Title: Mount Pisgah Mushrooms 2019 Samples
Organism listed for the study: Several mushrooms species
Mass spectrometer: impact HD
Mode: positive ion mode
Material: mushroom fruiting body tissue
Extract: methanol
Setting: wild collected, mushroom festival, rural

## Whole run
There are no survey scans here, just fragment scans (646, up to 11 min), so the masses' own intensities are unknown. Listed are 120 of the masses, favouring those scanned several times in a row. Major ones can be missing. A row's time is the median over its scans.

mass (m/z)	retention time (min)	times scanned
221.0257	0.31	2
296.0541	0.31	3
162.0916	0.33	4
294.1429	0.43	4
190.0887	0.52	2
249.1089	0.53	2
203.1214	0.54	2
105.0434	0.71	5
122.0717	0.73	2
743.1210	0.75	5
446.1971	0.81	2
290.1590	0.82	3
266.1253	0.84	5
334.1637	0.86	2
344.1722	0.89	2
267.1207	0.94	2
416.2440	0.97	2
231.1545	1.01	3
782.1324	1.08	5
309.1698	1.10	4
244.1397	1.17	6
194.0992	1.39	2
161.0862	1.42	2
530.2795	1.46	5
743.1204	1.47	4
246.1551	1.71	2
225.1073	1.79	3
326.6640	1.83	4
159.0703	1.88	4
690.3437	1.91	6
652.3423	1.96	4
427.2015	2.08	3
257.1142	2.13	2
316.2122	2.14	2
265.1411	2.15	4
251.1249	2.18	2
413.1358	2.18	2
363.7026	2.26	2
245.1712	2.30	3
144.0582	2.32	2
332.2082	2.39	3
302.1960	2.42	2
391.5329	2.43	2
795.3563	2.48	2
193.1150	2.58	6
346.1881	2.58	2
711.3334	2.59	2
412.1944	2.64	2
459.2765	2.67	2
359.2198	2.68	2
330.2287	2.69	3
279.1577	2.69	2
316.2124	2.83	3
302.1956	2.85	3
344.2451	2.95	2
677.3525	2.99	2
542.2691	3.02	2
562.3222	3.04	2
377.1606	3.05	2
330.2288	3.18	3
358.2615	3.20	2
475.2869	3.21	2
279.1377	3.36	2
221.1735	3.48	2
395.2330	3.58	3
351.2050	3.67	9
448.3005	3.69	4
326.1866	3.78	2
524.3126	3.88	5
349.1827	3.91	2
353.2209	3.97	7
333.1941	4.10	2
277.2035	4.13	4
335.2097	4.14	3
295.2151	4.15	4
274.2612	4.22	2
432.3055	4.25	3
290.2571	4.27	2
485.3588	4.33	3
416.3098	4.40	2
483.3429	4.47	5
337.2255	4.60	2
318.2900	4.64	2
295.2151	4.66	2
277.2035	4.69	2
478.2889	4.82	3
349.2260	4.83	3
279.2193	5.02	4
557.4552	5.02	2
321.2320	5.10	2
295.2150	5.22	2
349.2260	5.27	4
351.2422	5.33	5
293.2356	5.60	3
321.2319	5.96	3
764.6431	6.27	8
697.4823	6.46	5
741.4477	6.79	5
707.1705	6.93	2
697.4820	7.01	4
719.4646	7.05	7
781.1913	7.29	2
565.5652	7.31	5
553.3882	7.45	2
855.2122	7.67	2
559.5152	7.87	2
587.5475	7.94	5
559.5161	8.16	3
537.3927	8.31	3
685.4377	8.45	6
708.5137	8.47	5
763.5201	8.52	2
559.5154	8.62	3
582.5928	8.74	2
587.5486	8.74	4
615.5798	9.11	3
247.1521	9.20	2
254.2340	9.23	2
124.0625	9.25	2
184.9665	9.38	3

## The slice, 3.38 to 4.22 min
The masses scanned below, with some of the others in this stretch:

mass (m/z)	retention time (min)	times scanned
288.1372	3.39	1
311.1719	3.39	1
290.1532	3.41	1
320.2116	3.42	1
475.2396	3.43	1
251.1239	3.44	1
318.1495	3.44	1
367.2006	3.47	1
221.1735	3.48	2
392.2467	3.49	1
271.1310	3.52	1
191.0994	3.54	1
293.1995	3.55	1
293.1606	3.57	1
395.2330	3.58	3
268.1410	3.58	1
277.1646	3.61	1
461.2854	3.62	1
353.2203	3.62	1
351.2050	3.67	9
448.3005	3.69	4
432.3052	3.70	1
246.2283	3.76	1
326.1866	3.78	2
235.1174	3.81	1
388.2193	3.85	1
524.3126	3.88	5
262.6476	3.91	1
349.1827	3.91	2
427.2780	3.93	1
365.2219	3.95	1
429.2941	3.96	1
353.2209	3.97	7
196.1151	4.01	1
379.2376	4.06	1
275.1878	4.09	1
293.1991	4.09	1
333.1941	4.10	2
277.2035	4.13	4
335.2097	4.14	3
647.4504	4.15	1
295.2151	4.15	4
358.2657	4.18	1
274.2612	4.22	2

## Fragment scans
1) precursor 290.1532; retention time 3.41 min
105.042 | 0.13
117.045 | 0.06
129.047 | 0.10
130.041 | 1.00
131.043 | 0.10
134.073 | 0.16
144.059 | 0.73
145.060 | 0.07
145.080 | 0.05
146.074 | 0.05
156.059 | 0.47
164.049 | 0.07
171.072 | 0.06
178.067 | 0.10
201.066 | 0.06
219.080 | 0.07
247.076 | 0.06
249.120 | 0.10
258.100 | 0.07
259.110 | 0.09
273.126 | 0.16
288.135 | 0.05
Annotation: Formula C12H23N3O3S ([M+H]+), rings plus double bonds: 3. No structure assigned.
Peak assignments: 273.126 C12H21N2O3S+ (loss of NH3); 219.080 C8H15N2O3S+ (loss of C4H9N); 164.049 C4H10N3O2S+; 156.059 C6H10N3S+; 146.074 C5H12N3S+; 145.080 C6H13N2S+; 144.059 C5H10N3S+; 134.073 C9H10O+•; 130.041 C9H6O+•; 129.047 C5H9N2S+; 117.045 C7H5N2+

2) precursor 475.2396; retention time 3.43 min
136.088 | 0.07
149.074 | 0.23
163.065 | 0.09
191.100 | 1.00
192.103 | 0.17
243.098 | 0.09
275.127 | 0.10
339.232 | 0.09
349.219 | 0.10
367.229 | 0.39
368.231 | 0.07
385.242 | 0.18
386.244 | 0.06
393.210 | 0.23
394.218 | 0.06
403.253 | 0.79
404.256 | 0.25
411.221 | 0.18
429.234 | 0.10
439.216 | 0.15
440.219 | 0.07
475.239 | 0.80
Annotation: Losses from the precursor: 2 H2O to 439.216, CH2O2 to 429.234, CH2O2 + H2O to 411.221. Formula: undetermined. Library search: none.

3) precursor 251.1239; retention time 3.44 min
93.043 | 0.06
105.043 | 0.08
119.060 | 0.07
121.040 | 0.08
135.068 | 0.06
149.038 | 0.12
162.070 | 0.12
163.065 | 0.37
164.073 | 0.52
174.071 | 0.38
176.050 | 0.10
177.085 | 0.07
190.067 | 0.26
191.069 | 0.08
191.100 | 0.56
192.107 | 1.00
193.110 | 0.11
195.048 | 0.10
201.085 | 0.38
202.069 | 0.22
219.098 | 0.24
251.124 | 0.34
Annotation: Losses from the precursor: CH4O to 219.098. Formula: undetermined. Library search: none.

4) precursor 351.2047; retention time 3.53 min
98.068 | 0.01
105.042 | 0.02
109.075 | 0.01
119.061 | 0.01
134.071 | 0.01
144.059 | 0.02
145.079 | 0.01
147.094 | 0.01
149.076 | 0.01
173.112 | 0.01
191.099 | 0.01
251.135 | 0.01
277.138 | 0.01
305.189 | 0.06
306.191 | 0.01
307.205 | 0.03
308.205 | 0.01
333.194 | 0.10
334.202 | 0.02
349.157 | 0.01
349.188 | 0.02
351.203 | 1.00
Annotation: Losses from the precursor: H2O to 333.194. By mass alone: 134.071 C7H8N3+, 119.061 C7H7N2+, 109.075 C6H9N2+. Formula: undetermined. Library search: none.

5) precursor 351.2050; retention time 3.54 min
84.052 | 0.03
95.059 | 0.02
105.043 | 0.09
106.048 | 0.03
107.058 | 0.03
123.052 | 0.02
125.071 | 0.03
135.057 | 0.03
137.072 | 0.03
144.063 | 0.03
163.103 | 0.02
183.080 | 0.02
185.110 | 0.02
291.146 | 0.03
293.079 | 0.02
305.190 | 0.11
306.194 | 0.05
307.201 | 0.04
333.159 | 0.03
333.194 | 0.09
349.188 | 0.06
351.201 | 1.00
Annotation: Losses from the precursor: H2O to 333.194. By mass alone: 125.071 C6H9N2O+. Formula: undetermined. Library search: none.

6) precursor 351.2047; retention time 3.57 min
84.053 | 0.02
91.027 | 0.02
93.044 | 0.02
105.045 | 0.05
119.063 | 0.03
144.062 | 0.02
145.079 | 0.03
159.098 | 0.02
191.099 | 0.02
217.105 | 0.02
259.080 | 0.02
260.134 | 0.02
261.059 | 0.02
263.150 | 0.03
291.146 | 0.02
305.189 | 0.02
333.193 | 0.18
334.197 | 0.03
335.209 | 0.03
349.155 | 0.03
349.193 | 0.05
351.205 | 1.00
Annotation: Losses from the precursor: H2O to 333.193. Formula: undetermined. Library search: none.

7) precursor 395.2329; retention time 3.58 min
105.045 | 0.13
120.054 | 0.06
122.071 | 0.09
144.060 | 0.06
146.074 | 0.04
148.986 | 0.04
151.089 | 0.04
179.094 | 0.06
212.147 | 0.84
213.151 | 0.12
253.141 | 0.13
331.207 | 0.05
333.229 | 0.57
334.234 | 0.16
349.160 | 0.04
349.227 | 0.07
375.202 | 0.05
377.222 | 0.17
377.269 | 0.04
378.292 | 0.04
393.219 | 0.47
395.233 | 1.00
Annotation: Ion formula probably C24H31N2O3+. A better scan would help confirm this.

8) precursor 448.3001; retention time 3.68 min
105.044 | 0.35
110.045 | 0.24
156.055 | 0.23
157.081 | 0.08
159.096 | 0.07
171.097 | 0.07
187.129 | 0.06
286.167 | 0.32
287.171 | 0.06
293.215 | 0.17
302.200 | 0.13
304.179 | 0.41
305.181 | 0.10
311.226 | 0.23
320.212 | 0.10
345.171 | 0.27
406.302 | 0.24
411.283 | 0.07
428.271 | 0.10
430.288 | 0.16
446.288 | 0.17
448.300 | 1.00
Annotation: Losses from the precursor: H2O to 430.288. By mass alone: 156.055 C9H6N3+. Formula: undetermined. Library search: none.

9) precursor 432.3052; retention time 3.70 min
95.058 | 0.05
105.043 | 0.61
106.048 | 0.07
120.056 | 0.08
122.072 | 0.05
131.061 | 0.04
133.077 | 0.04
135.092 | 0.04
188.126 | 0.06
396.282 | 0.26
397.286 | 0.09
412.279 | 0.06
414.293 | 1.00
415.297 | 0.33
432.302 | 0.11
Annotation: Losses from the precursor: H2O to 414.293, 2 H2O to 396.282. Formula: undetermined. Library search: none.

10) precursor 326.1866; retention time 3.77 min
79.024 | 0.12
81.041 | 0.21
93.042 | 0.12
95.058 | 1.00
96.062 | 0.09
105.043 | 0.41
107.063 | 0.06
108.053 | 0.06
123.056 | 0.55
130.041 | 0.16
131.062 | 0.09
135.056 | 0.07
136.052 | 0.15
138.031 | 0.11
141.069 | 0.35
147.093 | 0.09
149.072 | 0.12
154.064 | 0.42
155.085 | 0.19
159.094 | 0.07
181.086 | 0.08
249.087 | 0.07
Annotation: Ion formula probably C19H24N3O2+. Much of the strong signal is not assigned to this ion.

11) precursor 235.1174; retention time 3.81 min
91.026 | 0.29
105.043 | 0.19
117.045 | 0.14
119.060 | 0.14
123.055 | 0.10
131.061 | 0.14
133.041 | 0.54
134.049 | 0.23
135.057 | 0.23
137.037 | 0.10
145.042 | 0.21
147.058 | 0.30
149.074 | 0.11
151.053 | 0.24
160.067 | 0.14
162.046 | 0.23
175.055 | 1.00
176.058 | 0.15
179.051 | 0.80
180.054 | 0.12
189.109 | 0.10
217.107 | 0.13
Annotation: Losses from the precursor: H2O to 217.107. By mass alone: 119.060 C7H7N2+, 117.045 C7H5N2+. Formula: undetermined. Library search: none.

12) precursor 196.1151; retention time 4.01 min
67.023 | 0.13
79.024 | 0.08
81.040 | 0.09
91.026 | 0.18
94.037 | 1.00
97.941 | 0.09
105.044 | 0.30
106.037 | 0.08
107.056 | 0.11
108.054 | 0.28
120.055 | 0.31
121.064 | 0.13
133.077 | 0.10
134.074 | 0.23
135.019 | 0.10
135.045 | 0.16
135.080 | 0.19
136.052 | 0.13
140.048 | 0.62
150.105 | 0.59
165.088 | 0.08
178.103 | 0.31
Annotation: Formula: undetermined. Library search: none.

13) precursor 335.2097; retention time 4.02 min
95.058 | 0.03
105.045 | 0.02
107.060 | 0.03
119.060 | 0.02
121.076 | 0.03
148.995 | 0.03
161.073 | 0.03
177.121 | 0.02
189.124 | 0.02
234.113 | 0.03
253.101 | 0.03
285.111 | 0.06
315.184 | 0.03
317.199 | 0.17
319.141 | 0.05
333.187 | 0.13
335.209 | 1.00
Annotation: Ion formula probably C20H28N2NaO+. Another ion of the same compound would help confirm this.

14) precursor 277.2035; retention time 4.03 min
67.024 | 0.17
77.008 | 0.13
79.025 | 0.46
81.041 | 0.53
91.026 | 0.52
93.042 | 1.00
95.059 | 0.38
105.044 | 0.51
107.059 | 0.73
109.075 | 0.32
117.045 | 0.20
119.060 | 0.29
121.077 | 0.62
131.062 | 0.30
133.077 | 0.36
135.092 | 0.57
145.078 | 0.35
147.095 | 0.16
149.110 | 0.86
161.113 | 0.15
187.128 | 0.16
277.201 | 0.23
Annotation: By mass alone: 119.060 C7H7N2+, 117.045 C7H5N2+. Formula: undetermined. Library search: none.

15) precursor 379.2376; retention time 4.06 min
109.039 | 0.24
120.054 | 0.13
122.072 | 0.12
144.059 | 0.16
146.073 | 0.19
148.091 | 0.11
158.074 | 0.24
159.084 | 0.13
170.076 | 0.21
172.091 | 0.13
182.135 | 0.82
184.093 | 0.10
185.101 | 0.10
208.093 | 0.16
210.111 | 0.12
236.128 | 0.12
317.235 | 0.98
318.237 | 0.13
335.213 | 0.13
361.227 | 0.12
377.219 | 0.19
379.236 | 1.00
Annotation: Losses from the precursor: H2O to 361.227. By mass alone: 109.039 C5H5N2O+. Formula: undetermined. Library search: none.

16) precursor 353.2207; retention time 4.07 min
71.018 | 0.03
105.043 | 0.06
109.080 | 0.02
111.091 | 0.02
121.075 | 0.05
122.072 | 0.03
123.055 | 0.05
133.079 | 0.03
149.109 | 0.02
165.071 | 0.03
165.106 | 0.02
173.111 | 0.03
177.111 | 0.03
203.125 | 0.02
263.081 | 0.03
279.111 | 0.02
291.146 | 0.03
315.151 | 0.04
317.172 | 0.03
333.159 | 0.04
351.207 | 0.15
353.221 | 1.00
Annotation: Ion formula probably C20H30N2NaO2+. A better scan would help confirm this.

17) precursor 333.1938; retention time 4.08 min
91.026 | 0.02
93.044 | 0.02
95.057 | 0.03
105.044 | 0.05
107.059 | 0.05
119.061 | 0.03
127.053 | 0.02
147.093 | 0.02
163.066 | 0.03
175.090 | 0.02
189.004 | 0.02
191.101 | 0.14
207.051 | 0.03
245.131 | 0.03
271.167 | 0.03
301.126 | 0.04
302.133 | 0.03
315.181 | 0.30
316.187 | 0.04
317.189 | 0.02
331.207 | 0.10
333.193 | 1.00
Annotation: Losses from the precursor: H2O to 315.181. By mass alone: 119.061 C7H7N2+, 105.044 C6H5N2+, 93.044 C5H5N2+. Formula: undetermined. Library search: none.

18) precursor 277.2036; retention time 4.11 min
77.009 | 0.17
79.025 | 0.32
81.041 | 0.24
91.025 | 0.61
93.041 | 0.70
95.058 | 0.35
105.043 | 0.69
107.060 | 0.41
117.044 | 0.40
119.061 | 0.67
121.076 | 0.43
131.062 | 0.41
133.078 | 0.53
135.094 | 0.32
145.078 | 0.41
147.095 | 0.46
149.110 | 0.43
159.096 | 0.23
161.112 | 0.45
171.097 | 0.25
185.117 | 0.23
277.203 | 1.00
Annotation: By mass alone: 121.076 C7H9N2+, 107.060 C6H7N2+. Formula: undetermined. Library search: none.

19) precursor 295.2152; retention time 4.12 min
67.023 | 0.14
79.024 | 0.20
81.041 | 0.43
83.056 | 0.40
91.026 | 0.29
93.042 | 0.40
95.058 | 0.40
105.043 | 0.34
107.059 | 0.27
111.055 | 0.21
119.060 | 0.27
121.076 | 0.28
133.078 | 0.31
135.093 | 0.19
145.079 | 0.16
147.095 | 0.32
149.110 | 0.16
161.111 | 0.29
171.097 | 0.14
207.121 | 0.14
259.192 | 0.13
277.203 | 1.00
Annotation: Losses from the precursor: H2O to 277.203. By mass alone: 121.076 C7H9N2+, 119.060 C7H7N2+. Formula: undetermined. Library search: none.

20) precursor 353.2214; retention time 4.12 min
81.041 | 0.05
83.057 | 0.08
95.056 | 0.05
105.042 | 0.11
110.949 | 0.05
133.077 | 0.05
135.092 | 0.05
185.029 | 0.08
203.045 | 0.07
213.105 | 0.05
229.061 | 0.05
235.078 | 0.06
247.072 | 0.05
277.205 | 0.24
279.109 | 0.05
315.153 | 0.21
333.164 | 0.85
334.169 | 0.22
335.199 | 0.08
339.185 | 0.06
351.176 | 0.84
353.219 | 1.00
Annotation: Ion formula probably C20H30N2NaO2+. A better scan would help confirm this. Much of the strong signal is not assigned to this ion.

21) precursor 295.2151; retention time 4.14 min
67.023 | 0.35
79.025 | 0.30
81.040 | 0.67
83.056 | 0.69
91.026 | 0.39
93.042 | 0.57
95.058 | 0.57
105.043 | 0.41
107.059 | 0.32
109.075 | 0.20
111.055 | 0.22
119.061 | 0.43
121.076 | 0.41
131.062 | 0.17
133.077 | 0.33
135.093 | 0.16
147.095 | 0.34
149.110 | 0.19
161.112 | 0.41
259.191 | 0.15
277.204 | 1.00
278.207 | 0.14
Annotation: Losses from the precursor: H2O to 277.204. By mass alone: 121.076 C7H9N2+, 119.061 C7H7N2+. Formula: undetermined. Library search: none.

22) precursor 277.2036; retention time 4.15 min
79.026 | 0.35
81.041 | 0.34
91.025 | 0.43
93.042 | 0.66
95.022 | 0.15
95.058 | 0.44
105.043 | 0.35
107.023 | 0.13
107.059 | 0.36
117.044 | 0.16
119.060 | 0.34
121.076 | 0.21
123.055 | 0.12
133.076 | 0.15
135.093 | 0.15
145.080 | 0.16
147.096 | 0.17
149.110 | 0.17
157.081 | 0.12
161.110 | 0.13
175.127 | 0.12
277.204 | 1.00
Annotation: By mass alone: 133.076 C8H9N2+, 121.076 C7H9N2+. Formula: undetermined. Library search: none.

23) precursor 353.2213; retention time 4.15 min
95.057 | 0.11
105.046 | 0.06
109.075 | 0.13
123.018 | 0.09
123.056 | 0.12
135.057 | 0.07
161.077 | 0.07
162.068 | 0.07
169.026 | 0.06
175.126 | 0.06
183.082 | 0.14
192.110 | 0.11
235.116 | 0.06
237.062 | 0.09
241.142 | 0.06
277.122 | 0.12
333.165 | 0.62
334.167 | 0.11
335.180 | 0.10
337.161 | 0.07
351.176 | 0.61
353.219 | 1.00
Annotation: Ion formula probably C20H30N2NaO2+. A better scan would help confirm this. Much of the strong signal is not assigned to this ion.

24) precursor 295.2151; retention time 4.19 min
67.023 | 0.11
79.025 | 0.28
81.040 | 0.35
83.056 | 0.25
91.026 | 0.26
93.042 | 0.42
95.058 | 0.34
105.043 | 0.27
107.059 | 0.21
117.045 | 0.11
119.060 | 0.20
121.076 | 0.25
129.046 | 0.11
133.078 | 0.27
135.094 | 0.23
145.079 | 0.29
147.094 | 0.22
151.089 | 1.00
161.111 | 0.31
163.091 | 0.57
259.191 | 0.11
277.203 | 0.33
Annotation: Losses from the precursor: H2O to 277.203. By mass alone: 121.076 C7H9N2+, 119.060 C7H7N2+, 117.045 C7H5N2+. Formula: undetermined. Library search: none.

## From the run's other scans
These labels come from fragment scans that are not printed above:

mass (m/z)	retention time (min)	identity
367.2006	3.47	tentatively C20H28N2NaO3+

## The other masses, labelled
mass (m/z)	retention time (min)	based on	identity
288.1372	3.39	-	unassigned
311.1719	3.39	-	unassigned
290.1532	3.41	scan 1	probably C12H23N3O3S [M+H]+
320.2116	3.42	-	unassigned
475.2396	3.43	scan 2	unassigned
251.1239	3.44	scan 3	unassigned
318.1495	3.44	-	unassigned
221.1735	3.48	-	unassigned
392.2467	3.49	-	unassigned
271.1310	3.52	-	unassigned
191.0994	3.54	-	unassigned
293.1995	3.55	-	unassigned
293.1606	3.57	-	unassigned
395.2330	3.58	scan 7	tentatively C24H31N2O3+
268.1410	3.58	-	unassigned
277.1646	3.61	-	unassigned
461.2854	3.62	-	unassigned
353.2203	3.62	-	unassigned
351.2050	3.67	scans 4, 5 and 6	unassigned
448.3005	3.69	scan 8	unassigned
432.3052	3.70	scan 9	unassigned
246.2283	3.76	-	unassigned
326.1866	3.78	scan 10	tentatively C19H24N3O2+ (the spectrum may be mixed)
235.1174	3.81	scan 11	unassigned
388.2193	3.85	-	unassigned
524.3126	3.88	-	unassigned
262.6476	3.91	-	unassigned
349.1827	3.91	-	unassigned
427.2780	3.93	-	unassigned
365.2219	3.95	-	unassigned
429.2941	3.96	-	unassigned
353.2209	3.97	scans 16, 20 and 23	tentatively C20H30N2NaO2+
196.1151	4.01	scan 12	unassigned
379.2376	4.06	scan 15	unassigned
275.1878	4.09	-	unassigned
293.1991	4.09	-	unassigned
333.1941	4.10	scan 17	unassigned
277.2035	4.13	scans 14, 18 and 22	unassigned
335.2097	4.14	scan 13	tentatively C20H28N2NaO+
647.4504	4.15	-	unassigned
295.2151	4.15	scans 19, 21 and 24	unassigned
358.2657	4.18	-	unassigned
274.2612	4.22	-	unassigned